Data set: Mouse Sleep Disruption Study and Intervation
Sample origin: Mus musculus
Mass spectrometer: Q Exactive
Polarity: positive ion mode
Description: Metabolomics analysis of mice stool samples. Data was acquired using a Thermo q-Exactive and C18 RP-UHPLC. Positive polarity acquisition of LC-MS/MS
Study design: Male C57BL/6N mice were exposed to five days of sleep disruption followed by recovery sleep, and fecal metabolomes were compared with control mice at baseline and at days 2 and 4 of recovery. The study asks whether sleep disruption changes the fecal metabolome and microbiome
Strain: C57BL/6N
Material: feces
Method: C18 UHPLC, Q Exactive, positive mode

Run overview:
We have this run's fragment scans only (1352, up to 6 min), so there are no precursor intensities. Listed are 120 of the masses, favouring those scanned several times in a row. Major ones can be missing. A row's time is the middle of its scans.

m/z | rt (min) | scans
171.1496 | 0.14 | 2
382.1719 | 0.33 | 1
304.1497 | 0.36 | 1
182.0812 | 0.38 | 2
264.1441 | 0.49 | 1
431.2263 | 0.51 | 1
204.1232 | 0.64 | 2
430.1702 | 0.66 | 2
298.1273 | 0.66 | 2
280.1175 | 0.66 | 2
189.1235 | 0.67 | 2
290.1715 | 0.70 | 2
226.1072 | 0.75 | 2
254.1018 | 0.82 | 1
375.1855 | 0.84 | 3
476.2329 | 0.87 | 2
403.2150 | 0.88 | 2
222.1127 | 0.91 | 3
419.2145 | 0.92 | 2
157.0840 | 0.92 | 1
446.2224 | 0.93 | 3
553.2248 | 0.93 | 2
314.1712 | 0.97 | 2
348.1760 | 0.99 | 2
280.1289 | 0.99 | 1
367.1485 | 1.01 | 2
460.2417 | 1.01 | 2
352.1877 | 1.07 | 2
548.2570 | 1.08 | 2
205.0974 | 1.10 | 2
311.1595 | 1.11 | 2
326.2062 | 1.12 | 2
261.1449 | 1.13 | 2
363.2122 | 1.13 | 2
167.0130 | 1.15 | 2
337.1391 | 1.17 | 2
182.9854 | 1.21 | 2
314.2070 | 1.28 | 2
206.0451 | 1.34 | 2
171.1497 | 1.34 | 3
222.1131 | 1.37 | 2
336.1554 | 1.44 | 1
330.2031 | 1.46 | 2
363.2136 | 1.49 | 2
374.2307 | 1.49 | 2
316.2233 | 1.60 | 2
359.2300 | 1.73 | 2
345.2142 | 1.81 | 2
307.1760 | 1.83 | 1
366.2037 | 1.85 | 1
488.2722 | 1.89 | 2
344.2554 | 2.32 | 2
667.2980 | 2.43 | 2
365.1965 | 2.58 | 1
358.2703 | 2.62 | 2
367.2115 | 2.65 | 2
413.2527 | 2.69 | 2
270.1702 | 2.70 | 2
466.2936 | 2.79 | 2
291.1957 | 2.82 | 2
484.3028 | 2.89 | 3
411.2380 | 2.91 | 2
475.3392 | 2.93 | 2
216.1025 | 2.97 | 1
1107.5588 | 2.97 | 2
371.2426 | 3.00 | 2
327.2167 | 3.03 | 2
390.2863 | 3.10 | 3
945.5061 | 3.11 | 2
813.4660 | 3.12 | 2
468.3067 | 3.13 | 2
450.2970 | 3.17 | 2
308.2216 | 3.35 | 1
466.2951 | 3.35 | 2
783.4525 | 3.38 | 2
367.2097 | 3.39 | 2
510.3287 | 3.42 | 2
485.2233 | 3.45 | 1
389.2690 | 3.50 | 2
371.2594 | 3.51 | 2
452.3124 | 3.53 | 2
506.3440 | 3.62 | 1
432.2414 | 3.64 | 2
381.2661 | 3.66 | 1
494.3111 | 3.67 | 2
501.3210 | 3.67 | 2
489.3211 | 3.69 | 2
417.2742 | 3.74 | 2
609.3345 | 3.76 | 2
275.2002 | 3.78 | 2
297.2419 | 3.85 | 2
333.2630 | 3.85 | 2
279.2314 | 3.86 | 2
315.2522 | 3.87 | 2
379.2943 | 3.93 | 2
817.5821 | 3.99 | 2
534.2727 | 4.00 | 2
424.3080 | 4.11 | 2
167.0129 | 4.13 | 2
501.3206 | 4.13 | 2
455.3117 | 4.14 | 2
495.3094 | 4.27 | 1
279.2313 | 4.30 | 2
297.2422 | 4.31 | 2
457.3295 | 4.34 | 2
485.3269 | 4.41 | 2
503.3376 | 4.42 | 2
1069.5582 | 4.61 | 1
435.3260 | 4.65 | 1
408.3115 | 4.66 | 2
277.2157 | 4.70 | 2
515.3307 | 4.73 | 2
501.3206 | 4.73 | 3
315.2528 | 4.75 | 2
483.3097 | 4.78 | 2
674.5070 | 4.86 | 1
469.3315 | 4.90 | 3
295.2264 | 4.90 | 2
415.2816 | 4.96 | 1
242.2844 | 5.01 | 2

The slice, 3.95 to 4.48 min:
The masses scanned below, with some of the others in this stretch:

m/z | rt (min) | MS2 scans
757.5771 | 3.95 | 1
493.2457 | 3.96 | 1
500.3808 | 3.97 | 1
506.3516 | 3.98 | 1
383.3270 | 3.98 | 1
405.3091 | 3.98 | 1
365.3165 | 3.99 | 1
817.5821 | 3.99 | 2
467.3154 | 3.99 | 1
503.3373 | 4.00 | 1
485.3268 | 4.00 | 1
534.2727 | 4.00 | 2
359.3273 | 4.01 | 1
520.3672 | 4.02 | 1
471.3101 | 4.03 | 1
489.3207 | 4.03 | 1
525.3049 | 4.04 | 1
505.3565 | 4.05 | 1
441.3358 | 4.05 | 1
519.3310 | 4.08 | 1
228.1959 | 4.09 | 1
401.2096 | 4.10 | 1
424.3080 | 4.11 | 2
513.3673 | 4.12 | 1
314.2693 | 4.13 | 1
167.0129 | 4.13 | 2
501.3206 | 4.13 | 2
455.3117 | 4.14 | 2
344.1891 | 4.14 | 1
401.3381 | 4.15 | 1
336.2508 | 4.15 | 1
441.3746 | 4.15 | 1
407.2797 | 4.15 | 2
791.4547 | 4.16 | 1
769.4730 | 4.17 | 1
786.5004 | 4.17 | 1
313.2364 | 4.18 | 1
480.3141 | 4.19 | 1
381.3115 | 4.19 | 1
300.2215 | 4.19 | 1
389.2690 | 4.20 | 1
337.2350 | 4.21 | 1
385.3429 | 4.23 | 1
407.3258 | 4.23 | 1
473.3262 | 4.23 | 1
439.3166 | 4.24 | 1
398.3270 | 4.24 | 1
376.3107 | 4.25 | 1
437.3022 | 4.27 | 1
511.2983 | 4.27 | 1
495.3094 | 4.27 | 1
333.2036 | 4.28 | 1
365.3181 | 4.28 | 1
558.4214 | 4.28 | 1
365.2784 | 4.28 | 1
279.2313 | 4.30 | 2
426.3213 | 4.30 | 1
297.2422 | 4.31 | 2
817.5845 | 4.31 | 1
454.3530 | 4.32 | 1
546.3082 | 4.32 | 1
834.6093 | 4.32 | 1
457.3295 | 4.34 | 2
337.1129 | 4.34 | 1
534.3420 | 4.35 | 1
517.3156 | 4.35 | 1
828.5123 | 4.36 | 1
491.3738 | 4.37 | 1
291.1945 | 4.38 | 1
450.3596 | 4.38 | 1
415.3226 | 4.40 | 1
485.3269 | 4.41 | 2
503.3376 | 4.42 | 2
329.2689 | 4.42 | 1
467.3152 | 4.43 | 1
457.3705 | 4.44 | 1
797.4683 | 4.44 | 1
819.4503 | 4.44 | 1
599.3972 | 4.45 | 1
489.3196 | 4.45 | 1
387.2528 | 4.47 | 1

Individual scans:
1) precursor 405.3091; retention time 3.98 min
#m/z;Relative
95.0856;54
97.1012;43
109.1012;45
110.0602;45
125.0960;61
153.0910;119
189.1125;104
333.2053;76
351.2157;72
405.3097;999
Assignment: Likely formula C22H42N2O3 ([M+Na]+, ion C22H42N2NaO3+). This ion alone may not settle the call.
Assigned peaks:
- 95.0856 C7H11+
- 97.1012 C7H13+
- 109.1012 C8H13+
- 110.0602 C6H8NO+
- 125.0960 C8H13O+
- 153.0910 C9H13O2+
- 405.3097 C22H42N2NaO3+ precursor

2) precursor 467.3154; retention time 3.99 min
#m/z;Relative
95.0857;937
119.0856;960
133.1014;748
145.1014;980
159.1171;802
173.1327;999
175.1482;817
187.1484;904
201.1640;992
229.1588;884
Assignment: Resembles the [M+H-H2O]+ spectrum of Asiatic Acid (CC1CCC2(C(=O)O)CCC3(C)C(=CCC4C5(C)CC(O)C(O)C(C)(CO)C5CCC43C)C2C1C, m/z 471.3469); the precursor differs by -H4. That gives C30H43O4+. The link is tentative.
Assigned peaks:
- 95.0857 C7H11+
- 119.0856 C9H11+
- 133.1014 C10H13+
- 145.1014 C11H13+
- 159.1171 C12H15+
- 173.1327 C13H17+
- 175.1482 C13H19+
- 187.1484 C14H19+
- 201.1640 C15H21+

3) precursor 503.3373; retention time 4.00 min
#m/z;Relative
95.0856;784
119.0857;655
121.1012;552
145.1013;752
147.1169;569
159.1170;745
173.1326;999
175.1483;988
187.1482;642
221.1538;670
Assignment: Formula C30H46O6, ion [M+H]+. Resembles ilexgeninA (CC1CCC2(C(=O)O)CCC3(C)C(=CCC4C5(C)CCC(O)C(C)(C(=O)O)C5CCC43C)C2C1(C)O) but not peak for peak; possibly an isomer. (Lipids and lipid-like molecules > Prenol lipids).
Assigned peaks:
- 95.0856 C7H11+
- 119.0857 C9H11+
- 121.1012 C9H13+
- 145.1013 C11H13+
- 147.1169 C11H15+
- 159.1170 C12H15+
- 173.1326 C13H17+
- 175.1483 C13H19+
- 187.1482 C14H19+
- 221.1538 C14H21O2+

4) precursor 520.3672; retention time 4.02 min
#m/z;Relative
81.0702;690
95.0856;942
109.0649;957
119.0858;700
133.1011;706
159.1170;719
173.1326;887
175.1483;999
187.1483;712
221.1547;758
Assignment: Elutes with scan 3, and the two masses fit one molecule, C30H46O6, as [M+H]+ there and [M+NH4]+ here. The ion is then C30H50NO6+.
Assigned peaks:
- 81.0702 C6H9+
- 95.0856 C7H11+
- 109.0649 C7H9O+
- 119.0858 C9H11+
- 133.1011 C10H13+
- 159.1170 C12H15+
- 173.1326 C13H17+
- 175.1483 C13H19+
- 187.1483 C14H19+
- 221.1547 C14H21O2+
Candidates for C30H46O6 [M+NH4]+, with the chance of each:
- 0.11 ilexgeninA, CC1CCC2(C(=O)O)CCC3(C)C(=CCC4C5(C)CCC(O)C(C)(C(=O)O)C5CCC43C)C2C1(C)O
- 0.07 1-Hydroxy-2-oxopomolic acid, CC1CCC2(C(=O)O)CCC3(C)C(=CCC4C5(C)C(O)C(=O)C(O)C(C)(C)C5CCC43C)C2C1(C)O
- 0.82 none of these

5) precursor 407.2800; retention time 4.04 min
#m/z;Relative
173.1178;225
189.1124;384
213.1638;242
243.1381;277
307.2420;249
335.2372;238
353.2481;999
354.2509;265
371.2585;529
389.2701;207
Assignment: Formula C24H38O5, ion [M+H]+. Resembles 3-alpha-7-beta-12-keto (C12(C)CCC(O)CC1CC(O)C1C2CC(=O)C2(C)C(C(C)CCC(=O)O)CCC12) but not peak for peak; possibly an isomer. Class: Lipids and lipid-like molecules / Steroids and steroid derivatives.
Assigned peaks:
- 213.1638 C16H21+
- 307.2420 C23H31+
- 335.2372 C24H31O+
- 353.2481 C24H33O2+
- 371.2585 C24H35O3+
- 389.2701 C24H37O4+

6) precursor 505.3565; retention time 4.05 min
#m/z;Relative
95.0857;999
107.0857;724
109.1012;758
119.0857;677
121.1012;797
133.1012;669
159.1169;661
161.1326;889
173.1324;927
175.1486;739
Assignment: The ion is C30H49O6+. Class: Prenol lipids.
Assigned peaks:
- 95.0857 C7H11+
- 107.0857 C8H11+
- 109.1012 C8H13+
- 119.0857 C9H11+
- 121.1012 C9H13+
- 133.1012 C10H13+
- 159.1169 C12H15+
- 161.1326 C12H17+
- 173.1324 C13H17+
- 175.1486 C13H19+

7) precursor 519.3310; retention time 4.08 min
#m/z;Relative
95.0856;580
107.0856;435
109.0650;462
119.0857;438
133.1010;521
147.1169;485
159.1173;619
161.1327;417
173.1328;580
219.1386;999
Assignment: Likely formula C30H46O7 ([M+H]+, ion C30H47O7+).
Assigned peaks:
- 95.0856 C7H11+
- 107.0856 C8H11+
- 109.0650 C7H9O+
- 119.0857 C9H11+
- 133.1010 C10H13+
- 147.1169 C11H15+
- 159.1173 C12H15+
- 161.1327 C12H17+
- 173.1328 C13H17+
- 219.1386 C14H19O2+

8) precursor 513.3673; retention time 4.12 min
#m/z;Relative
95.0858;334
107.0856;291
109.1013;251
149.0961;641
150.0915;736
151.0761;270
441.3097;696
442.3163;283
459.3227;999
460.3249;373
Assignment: Small ions: 109.1013 C8H13+, 107.0856 C8H11+, 95.0858 C7H11+. Formula candidates: C31H49N2O4+, score 0.14. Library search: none.

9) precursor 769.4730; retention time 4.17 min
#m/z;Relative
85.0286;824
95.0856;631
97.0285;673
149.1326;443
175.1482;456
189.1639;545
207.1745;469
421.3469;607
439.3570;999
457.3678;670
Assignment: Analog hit: Cauloside C | CC1(C)CCC2(C(=O)O)CCC3(C)C(=CCC4C5(C)CCC(OC6OCC(O)C(O)C6OC6OC(CO)C(O)C(O)C6O)C(C)(CO)C5CCC43C)C2C1 | [M+H]+ | delta +2.0157 | +H2. That gives C41H68O13 ([M+H]+). The formula is firmer than the structure.
Assigned peaks:
- 85.0286 C4H5O2+
- 95.0856 C7H11+
- 97.0285 C5H5O2+
- 149.1326 C11H17+
- 175.1482 C13H19+
- 189.1639 C14H21+
- 207.1745 C14H23O+
- 439.3570 C30H47O2+
- 457.3678 C30H49O3+

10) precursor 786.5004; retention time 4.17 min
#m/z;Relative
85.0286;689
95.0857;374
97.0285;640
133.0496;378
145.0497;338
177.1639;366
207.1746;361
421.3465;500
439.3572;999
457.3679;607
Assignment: Appears at about the same time as scan 9, and the two masses fit one molecule, C41H68O13, as [M+H]+ there and [M+NH4]+ here. That would make the ion C41H72NO13+.
Assigned peaks:
- 85.0286 C4H5O2+
- 95.0857 C7H11+
- 97.0285 C5H5O2+
- 133.0496 C5H9O4+
- 145.0497 C6H9O4+
- 177.1639 C13H21+
- 207.1746 C14H23O+
- 421.3465 C30H45O+
- 439.3572 C30H47O2+
- 457.3679 C30H49O3+

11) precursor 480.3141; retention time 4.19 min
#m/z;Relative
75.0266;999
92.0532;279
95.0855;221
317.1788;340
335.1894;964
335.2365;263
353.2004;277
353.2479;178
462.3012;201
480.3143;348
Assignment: Likely formula C27H45NO4S ([M+H]+, ion C27H46NO4S+). Class: Steroids and steroid derivatives.
Assigned peaks:
- 75.0266 C3H7S+
- 92.0532 C3H10NS+
- 95.0855 C7H11+
- 317.1788 C16H29O4S+
- 335.1894 C19H29NO2S+•
- 335.2365 C24H31O+
- 353.2004 C19H31NO3S+•
- 353.2479 C24H33O2+
- 462.3012 C27H44NO3S+
- 480.3143 C27H46NO4S+ precursor
Candidates for C27H45NO4S [M+H]+, with the chance of each:
- 0.22 CSCCNC(=O)CCC(C)C1CCC2C3C(O)CC4CC(O)CCC4(C)C3CC(=O)C12C (in silico)
- 0.78 none of these

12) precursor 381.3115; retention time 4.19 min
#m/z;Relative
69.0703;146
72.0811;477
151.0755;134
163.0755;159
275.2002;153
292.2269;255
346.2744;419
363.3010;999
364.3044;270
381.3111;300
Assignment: The ion is C22H41N2O3+.
Assigned peaks:
- 69.0703 C5H9+
- 72.0811 C4H10N+
- 151.0755 C9H11O2+
- 163.0755 C10H11O2+
- 292.2269 C18H30NO2+
- 346.2744 C22H36NO2+
- 363.3010 C22H39N2O2+
- 381.3111 C22H41N2O3+ precursor

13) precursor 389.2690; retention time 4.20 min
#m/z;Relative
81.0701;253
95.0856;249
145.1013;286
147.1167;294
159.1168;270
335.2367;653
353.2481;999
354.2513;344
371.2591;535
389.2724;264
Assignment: Comes out with scan 5, and the two masses fit one molecule, C24H38O5, as [M+H]+ there and [M+H-H2O]+ here. So this ion is probably C24H37O4+.
Assigned peaks:
- 81.0701 C6H9+
- 95.0856 C7H11+
- 145.1013 C11H13+
- 147.1167 C11H15+
- 159.1168 C12H15+
- 335.2367 C24H31O+
- 353.2481 C24H33O2+
- 371.2591 C24H35O3+
- 389.2724 C24H37O4+ precursor

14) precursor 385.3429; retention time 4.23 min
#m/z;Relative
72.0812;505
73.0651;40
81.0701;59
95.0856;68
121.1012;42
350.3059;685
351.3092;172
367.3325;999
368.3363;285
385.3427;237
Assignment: Likely formula C22H44N2O3 ([M+H]+, ion C22H45N2O3+).
Assigned peaks:
- 72.0812 C4H10N+
- 73.0651 C4H9O+
- 81.0701 C6H9+
- 95.0856 C7H11+
- 121.1012 C9H13+
- 350.3059 C22H40NO2+
- 367.3325 C22H43N2O2+
- 385.3427 C22H45N2O3+ precursor

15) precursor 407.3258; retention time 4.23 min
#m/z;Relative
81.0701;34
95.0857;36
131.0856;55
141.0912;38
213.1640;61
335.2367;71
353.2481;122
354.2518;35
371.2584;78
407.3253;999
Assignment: Appears at about the same time as scan 14, and the two masses fit one molecule, C22H44N2O3, as [M+H]+ there and [M+Na]+ here. Without that clue: Small ions: 131.0856 C10H11+, 95.0857 C7H11+, 81.0701 C6H9+. No confident formula. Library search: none.

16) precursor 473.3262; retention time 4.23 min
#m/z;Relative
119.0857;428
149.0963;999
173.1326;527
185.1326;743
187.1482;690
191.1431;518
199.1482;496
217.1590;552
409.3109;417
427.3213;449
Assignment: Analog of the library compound (C=C(C)C1CCC2(C(=O)O)CCC3(C)C(CCC4C5(C)CCC(=O)C(C)(C)C5C(O)CC43C)C12); mass difference +1.9793, +O -CH2. Ion C29H45O5+, neutral C29H44O5. The formula is firmer than the structure.
Assigned peaks:
- 119.0857 C9H11+
- 149.0963 C10H13O+
- 173.1326 C13H17+
- 185.1326 C14H17+
- 187.1482 C14H19+
- 191.1431 C13H19O+
- 199.1482 C15H19+
- 217.1590 C15H21O+
- 409.3109 C28H41O2+

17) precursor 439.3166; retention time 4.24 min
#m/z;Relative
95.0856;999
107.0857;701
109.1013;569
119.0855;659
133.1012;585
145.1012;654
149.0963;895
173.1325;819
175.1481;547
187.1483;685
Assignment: The ion is C29H43O3+.
Assigned peaks:
- 95.0856 C7H11+
- 107.0857 C8H11+
- 109.1013 C8H13+
- 119.0855 C9H11+
- 133.1012 C10H13+
- 145.1012 C11H13+
- 149.0963 C10H13O+
- 173.1325 C13H17+
- 175.1481 C13H19+
- 187.1483 C14H19+

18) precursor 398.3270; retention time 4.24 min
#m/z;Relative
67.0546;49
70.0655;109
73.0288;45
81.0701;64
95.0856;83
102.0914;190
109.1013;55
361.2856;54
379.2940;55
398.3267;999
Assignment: The ion is C23H44NO4+. A better scan would help confirm this.
Assigned peaks:
- 67.0546 C5H7+
- 70.0655 C4H8N+
- 73.0288 C3H5O2+
- 81.0701 C6H9+
- 95.0856 C7H11+
- 102.0914 C5H12NO+
- 109.1013 C8H13+
- 398.3267 C23H44NO4+ precursor

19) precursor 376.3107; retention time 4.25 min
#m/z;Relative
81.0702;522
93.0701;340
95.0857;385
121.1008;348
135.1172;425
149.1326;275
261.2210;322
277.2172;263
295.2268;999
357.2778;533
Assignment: Small ions: 149.1326 C11H17+, 135.1172 C10H15+, 121.1008 C9H13+, 95.0857 C7H11+, 93.0701 C7H9+, 81.0702 C6H9+. No confident formula. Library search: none.

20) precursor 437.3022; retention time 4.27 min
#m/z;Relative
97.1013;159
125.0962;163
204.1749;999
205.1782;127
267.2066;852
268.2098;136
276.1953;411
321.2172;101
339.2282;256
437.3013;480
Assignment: Ion formula probably C24H41N2O5+.
Assigned peaks:
- 97.1013 C7H13+
- 125.0962 C8H13O+
- 204.1749 C14H22N+
- 267.2066 C15H27N2O2+
- 276.1953 C17H26NO2+
- 321.2172 C18H29N2O3+
- 339.2282 C18H31N2O4+
- 437.3013 C24H41N2O5+ precursor

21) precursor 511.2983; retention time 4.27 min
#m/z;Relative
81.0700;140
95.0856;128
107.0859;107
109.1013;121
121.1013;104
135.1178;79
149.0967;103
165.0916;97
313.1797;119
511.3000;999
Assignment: Small ions: 135.1178 C10H15+, 121.1013 C9H13+, 109.1013 C8H13+, 107.0859 C8H11+, 95.0856 C7H11+, 81.0700 C6H9+. No confident formula. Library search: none.

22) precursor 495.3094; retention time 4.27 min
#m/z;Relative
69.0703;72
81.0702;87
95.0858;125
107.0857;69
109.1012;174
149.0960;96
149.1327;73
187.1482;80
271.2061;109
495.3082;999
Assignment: Small ions: 149.1327 C11H17+, 109.1012 C8H13+, 107.0857 C8H11+, 95.0858 C7H11+, 81.0702 C6H9+, 69.0703 C5H9+. No confident formula. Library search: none.

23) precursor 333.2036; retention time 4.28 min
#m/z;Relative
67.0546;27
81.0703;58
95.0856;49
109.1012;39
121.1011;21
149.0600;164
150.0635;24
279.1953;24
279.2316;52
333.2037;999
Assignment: Likely formula C18H30O4 ([M+Na]+, ion C18H30NaO4+).
Assigned peaks:
- 67.0546 C5H7+
- 81.0703 C6H9+
- 95.0856 C7H11+
- 109.1012 C8H13+
- 121.1011 C9H13+
- 149.0600 C9H9O2+
- 333.2037 C18H30NaO4+ precursor

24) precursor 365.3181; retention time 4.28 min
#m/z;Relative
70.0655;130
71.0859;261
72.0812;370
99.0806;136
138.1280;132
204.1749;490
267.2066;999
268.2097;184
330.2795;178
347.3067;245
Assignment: A weak lead: FA 18:3;O amide of putrescine, C22H40N2O2, [M+H]+.
Assigned peaks:
- 70.0655 C4H8N+
- 71.0859 C5H11+
- 72.0812 C4H10N+
- 99.0806 C6H11O+
- 138.1280 C9H16N+
- 204.1749 C14H22N+
- 267.2066 C15H27N2O2+
- 330.2795 C22H36NO+
- 347.3067 C22H39N2O+

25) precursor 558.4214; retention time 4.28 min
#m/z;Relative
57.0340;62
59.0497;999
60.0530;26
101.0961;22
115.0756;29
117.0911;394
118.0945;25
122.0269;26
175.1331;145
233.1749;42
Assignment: C27H56O10, seen as [M+NH4]+; assigned to PPG (9), CC(O)COC(C)COC(C)COC(C)COC(C)COC(C)COC(C)COC(C)COC(C)CO. Class: Organooxygen compounds.
Assigned peaks:
- 57.0340 C3H5O+
- 59.0497 C3H7O+
- 117.0911 C6H13O2+
- 175.1331 C9H19O3+
- 233.1749 C12H25O4+
Candidates for C27H56O10 [M+NH4]+, with the chance of each:
- 0.97 PPG (9), CC(O)COC(C)COC(C)COC(C)COC(C)COC(C)COC(C)COC(C)COC(C)CO
- 0.03 none of these

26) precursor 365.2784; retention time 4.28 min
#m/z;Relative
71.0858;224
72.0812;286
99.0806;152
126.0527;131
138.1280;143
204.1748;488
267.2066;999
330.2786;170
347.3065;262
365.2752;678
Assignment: [M+Na]+ of C19H38N2O3; a weak lead is Lauramidopropyl betaine, CCCCCCCCCCCC(=O)NCCC[N+](C)(C)CC(=O)[O-] or something close to it. This ion alone may not settle the call.
Assigned peaks:
- 71.0858 C5H11+
- 72.0812 C4H10N+
- 99.0806 C6H11O+
- 126.0527 C4H9NNaO2+
- 138.1280 C9H16N+
- 365.2752 C19H38N2NaO3+ precursor

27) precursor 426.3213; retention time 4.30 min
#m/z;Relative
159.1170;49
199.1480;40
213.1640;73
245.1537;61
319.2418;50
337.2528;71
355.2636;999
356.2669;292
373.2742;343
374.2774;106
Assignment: C24H40O5, seen as [M+NH4]+. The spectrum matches cholic acid, CC(CCC(=O)O)C1CCC2C3C(O)CC4CC(O)CCC4(C)C3CC(O)C12C (MSI level 2).
Assigned peaks:
- 159.1170 C12H15+
- 199.1480 C15H19+
- 213.1640 C16H21+
- 337.2528 C24H33O+
- 355.2636 C24H35O2+
- 373.2742 C24H37O3+

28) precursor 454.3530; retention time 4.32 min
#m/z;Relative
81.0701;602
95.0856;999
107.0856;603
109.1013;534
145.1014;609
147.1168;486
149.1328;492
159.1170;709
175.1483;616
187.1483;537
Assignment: Ion formula probably C26H48NO5+.
Assigned peaks:
- 81.0701 C6H9+
- 95.0856 C7H11+
- 107.0856 C8H11+
- 109.1013 C8H13+
- 145.1014 C11H13+
- 147.1168 C11H15+
- 149.1328 C11H17+
- 159.1170 C12H15+
- 175.1483 C13H19+
- 187.1483 C14H19+
Candidates for C26H44O5 [M+NH4]+, with the chance of each:
- 0.09 CCC1C(O)C2C3CCC(C(C)CCC(=O)O)C3(C)CC(O)C2C2(C)CCC(O)CC12
- 0.07 CCOC(=O)CCC(C)C1CCC2C3C(O)C(O)C4CC(O)CCC4(C)C3CCC12C
- 0.84 none of these

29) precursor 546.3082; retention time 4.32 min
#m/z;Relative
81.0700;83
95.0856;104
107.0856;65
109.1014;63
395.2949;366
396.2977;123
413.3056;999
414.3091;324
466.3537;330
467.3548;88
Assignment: Ion formula probably C27H48NO8S+. A better scan would help confirm this.

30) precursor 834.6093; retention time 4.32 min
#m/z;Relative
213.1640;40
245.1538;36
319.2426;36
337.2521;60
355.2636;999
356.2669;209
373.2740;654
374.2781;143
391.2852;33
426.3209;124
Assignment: Comes out with scan 27, and together they fit one molecule, C24H40O5, as [M+NH4]+ there and [2M+NH4]+ here. The ion is then C48H84NO10+.
Assigned peaks:
- 213.1640 C16H21+
- 337.2521 C24H33O+
- 355.2636 C24H35O2+
- 373.2740 C24H37O3+
- 426.3209 C24H44NO5+

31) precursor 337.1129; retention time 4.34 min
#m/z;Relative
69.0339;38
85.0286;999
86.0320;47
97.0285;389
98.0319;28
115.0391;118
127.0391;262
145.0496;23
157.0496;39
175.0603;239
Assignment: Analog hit: Turanose | OCC1OC(OC2C(O)C(O)COC2(O)CO)C(O)C(O)C1O | [M+H-H2O]+ | delta +12.0000 | +C. That gives C13H21O10+. The scaffold is a hypothesis.
Assigned peaks:
- 85.0286 C4H5O2+
- 97.0285 C5H5O2+
- 115.0391 C5H7O3+
- 127.0391 C6H7O3+
- 145.0496 C6H9O4+
- 157.0496 C7H9O4+
- 175.0603 C7H11O5+

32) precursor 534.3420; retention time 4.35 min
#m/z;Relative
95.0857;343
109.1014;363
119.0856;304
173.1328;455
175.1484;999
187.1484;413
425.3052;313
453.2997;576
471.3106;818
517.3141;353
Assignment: Likely formula C30H44O7 ([M+NH4]+, ion C30H48NO7+).
Assigned peaks:
- 95.0857 C7H11+
- 109.1014 C8H13+
- 119.0856 C9H11+
- 173.1328 C13H17+
- 175.1484 C13H19+
- 187.1484 C14H19+
- 425.3052 C28H41O3+
- 453.2997 C29H41O4+
- 471.3106 C29H43O5+
- 517.3141 C30H45O7+

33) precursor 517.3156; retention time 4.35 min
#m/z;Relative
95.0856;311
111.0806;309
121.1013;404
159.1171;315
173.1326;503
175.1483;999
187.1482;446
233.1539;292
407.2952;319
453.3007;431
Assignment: Comes out with scan 32, and together they fit one molecule, C30H44O7, as [M+NH4]+ there and [M+H]+ here. The ion is then C30H45O7+.
Assigned peaks:
- 95.0856 C7H11+
- 121.1013 C9H13+
- 159.1171 C12H15+
- 173.1326 C13H17+
- 175.1483 C13H19+
- 187.1482 C14H19+
- 233.1539 C15H21O2+
- 407.2952 C28H39O2+
- 453.3007 C29H41O4+

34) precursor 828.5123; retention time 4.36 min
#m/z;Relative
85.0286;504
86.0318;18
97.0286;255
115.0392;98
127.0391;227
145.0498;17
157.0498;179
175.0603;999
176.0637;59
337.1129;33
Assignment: Likely formula C43H70O14 ([M+NH4]+, ion C43H74NO14+).
Assigned peaks:
- 85.0286 C4H5O2+
- 97.0286 C5H5O2+
- 115.0392 C5H7O3+
- 127.0391 C6H7O3+
- 157.0498 C7H9O4+
- 175.0603 C7H11O5+

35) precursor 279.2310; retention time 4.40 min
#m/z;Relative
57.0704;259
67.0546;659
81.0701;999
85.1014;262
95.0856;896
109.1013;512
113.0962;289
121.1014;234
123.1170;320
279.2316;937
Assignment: The ion is C18H31O2+. Class: Fatty Acyls.
Assigned peaks:
- 57.0704 C4H9+
- 67.0546 C5H7+
- 81.0701 C6H9+
- 85.1014 C6H13+
- 95.0856 C7H11+
- 109.1013 C8H13+
- 113.0962 C7H13O+
- 121.1014 C9H13+
- 123.1170 C9H15+
- 279.2316 C18H31O2+ precursor

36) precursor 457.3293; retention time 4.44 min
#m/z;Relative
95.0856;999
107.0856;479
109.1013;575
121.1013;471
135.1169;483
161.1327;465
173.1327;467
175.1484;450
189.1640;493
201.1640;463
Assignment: The ion is C29H45O4+.
Assigned peaks:
- 95.0856 C7H11+
- 107.0856 C8H11+
- 109.1013 C8H13+
- 121.1013 C9H13+
- 135.1169 C10H15+
- 161.1327 C12H17+
- 173.1327 C13H17+
- 175.1484 C13H19+
- 189.1640 C14H21+
- 201.1640 C15H21+

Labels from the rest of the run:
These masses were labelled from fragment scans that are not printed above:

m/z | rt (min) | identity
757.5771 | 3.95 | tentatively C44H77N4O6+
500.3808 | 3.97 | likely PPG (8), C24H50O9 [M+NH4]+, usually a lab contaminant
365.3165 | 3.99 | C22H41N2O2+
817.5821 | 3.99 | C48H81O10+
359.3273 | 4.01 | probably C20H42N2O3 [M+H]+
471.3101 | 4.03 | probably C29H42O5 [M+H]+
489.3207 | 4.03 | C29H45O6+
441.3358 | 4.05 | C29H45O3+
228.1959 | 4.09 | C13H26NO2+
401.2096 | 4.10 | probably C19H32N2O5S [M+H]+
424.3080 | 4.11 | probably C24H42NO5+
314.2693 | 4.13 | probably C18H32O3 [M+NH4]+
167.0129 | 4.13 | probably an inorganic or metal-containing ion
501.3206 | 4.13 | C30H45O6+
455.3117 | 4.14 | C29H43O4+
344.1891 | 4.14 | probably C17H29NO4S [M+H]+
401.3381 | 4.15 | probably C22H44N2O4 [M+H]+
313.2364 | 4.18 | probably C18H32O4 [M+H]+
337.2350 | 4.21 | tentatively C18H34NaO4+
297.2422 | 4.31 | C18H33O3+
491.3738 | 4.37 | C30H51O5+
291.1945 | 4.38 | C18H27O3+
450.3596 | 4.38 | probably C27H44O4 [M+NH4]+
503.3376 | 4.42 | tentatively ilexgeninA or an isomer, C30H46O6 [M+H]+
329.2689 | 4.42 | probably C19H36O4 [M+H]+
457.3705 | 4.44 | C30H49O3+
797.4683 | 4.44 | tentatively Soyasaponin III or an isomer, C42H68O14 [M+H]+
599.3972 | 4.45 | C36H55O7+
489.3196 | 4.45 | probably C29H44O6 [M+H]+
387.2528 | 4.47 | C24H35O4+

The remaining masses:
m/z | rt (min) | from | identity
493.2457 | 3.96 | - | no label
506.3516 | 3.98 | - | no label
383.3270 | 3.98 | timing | probably [M+H]+ of the molecule that gives 405.3091 (C22H42N2O3)
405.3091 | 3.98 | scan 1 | probably C22H42N2O3 [M+Na]+
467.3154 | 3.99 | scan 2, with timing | probably [M+H-2H2O]+ of the molecule that gives 503.3373 (tentatively ilexgeninA or an isomer)
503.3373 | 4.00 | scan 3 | tentatively ilexgeninA or an isomer, C30H46O6 [M+H]+
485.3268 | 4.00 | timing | probably [M+H-H2O]+ of the molecule that gives 503.3373 (tentatively ilexgeninA or an isomer)
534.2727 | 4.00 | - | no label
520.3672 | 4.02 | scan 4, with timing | probably [M+NH4]+ of the molecule that gives 503.3373 (tentatively ilexgeninA or an isomer)
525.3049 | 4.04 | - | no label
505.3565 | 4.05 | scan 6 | C30H49O6+
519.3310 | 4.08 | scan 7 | probably C30H46O7 [M+H]+
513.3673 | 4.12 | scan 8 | no label
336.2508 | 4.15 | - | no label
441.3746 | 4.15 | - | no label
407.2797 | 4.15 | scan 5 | tentatively 3-alpha-7-beta-12-keto or an isomer, C24H38O5 [M+H]+
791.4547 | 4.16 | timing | probably [M+Na]+ of the molecule that gives 769.4730 (C41H68O13)
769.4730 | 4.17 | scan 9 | probably C41H68O13 [M+H]+
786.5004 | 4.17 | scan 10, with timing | probably [M+NH4]+ of the molecule that gives 769.4730 (C41H68O13)
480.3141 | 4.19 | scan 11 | probably C27H45NO4S [M+H]+
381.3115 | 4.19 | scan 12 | C22H41N2O3+
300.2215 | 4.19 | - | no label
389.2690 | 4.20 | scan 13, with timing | probably [M+H-H2O]+ of the molecule that gives 407.2797 (tentatively 3-alpha-7-beta-12-keto or an isomer)
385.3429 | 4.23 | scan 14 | probably C22H44N2O3 [M+H]+
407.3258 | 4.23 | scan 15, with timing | probably [M+Na]+ of the molecule that gives 385.3429 (C22H44N2O3)
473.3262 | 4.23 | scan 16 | C29H45O5+
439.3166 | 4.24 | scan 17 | C29H43O3+
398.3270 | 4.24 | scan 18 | probably C23H44NO4+
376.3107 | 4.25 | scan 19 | no label
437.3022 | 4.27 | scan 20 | tentatively C24H41N2O5+
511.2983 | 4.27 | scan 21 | no label
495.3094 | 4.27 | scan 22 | no label
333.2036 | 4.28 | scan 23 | probably C18H30O4 [M+Na]+
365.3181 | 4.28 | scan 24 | tentatively FA 18:3;O amide of putrescine, C22H40N2O2 [M+H]+
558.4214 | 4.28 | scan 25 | PPG (9), C27H56O10 [M+NH4]+, usually a lab contaminant
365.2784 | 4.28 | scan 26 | tentatively Lauramidopropyl betaine or an isomer, C19H38N2O3 [M+Na]+, usually a lab contaminant
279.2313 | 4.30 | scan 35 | C18H31O2+
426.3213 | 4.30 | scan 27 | putatively cholic acid, C24H40O5 [M+NH4]+
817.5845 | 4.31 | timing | probably [2M+H]+ of the molecule that gives 426.3213 (putatively cholic acid)
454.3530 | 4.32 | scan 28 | tentatively C26H48NO5+
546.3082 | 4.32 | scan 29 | tentatively C27H48NO8S+
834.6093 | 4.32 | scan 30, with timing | probably [2M+NH4]+ of the molecule that gives 426.3213 (putatively cholic acid)
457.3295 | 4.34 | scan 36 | C29H45O4+
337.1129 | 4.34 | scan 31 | C13H21O10+
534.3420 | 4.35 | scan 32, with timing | probably [M+NH4]+ of the molecule that gives 517.3156 (C30H44O7)
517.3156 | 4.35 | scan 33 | probably C30H44O7 [M+H]+
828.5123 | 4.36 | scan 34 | probably C43H70O14 [M+NH4]+
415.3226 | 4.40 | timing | probably [M+H-H2O]+ of the molecule that gives 450.3596 (C27H44O4)
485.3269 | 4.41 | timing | probably [M+H-H2O]+ of the molecule that gives 503.3376 (tentatively ilexgeninA or an isomer)
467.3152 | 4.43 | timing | probably [M+H-2H2O]+ of the molecule that gives 503.3376 (tentatively ilexgeninA or an isomer)
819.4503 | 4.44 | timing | probably [M+Na]+ of the molecule that gives 797.4683 (tentatively Soyasaponin III or an isomer)

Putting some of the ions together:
- At 3.98 min, 2 masses probably come from one molecule, C22H42N2O3: 405.3091 [M+Na]+ and 383.3270 [M+H]+.
- At 4.00 min, 4 masses probably come from one molecule, tentatively ilexgeninA or an isomer (C30H46O6): 503.3373 [M+H]+, 520.3672 [M+NH4]+, 485.3268 [M+H-H2O]+ and 467.3154 [M+H-2H2O]+.
- At 4.15 min, 2 masses probably come from one molecule, tentatively 3-alpha-7-beta-12-keto or an isomer (C24H38O5): 407.2797 [M+H]+ and 389.2690 [M+H-H2O]+.
- At 4.17 min, 3 masses probably come from one molecule, C41H68O13: 769.4730 [M+H]+, 791.4547 [M+Na]+ and 786.5004 [M+NH4]+.
- At 4.23 min, 2 masses probably come from one molecule, C22H44N2O3: 385.3429 [M+H]+ and 407.3258 [M+Na]+.
- At 4.30 min, 3 masses probably come from one molecule, putatively cholic acid (C24H40O5): 426.3213 [M+NH4]+, 817.5845 [2M+H]+ and 834.6093 [2M+NH4]+.
- At 4.35 min, 2 masses probably come from one molecule, C30H44O7: 517.3156 [M+H]+ and 534.3420 [M+NH4]+.
- At 4.38 min, 2 masses probably come from one molecule, C27H44O4: 450.3596 [M+NH4]+ and 415.3226 [M+H-H2O]+.
- At 4.42 min, 3 masses probably come from one molecule, tentatively ilexgeninA or an isomer (C30H46O6): 503.3376 [M+H]+, 485.3269 [M+H-H2O]+ and 467.3152 [M+H-2H2O]+.
- At 4.44 min, 2 masses probably come from one molecule, tentatively Soyasaponin III or an isomer (C42H68O14): 797.4683 [M+H]+ and 819.4503 [M+Na]+.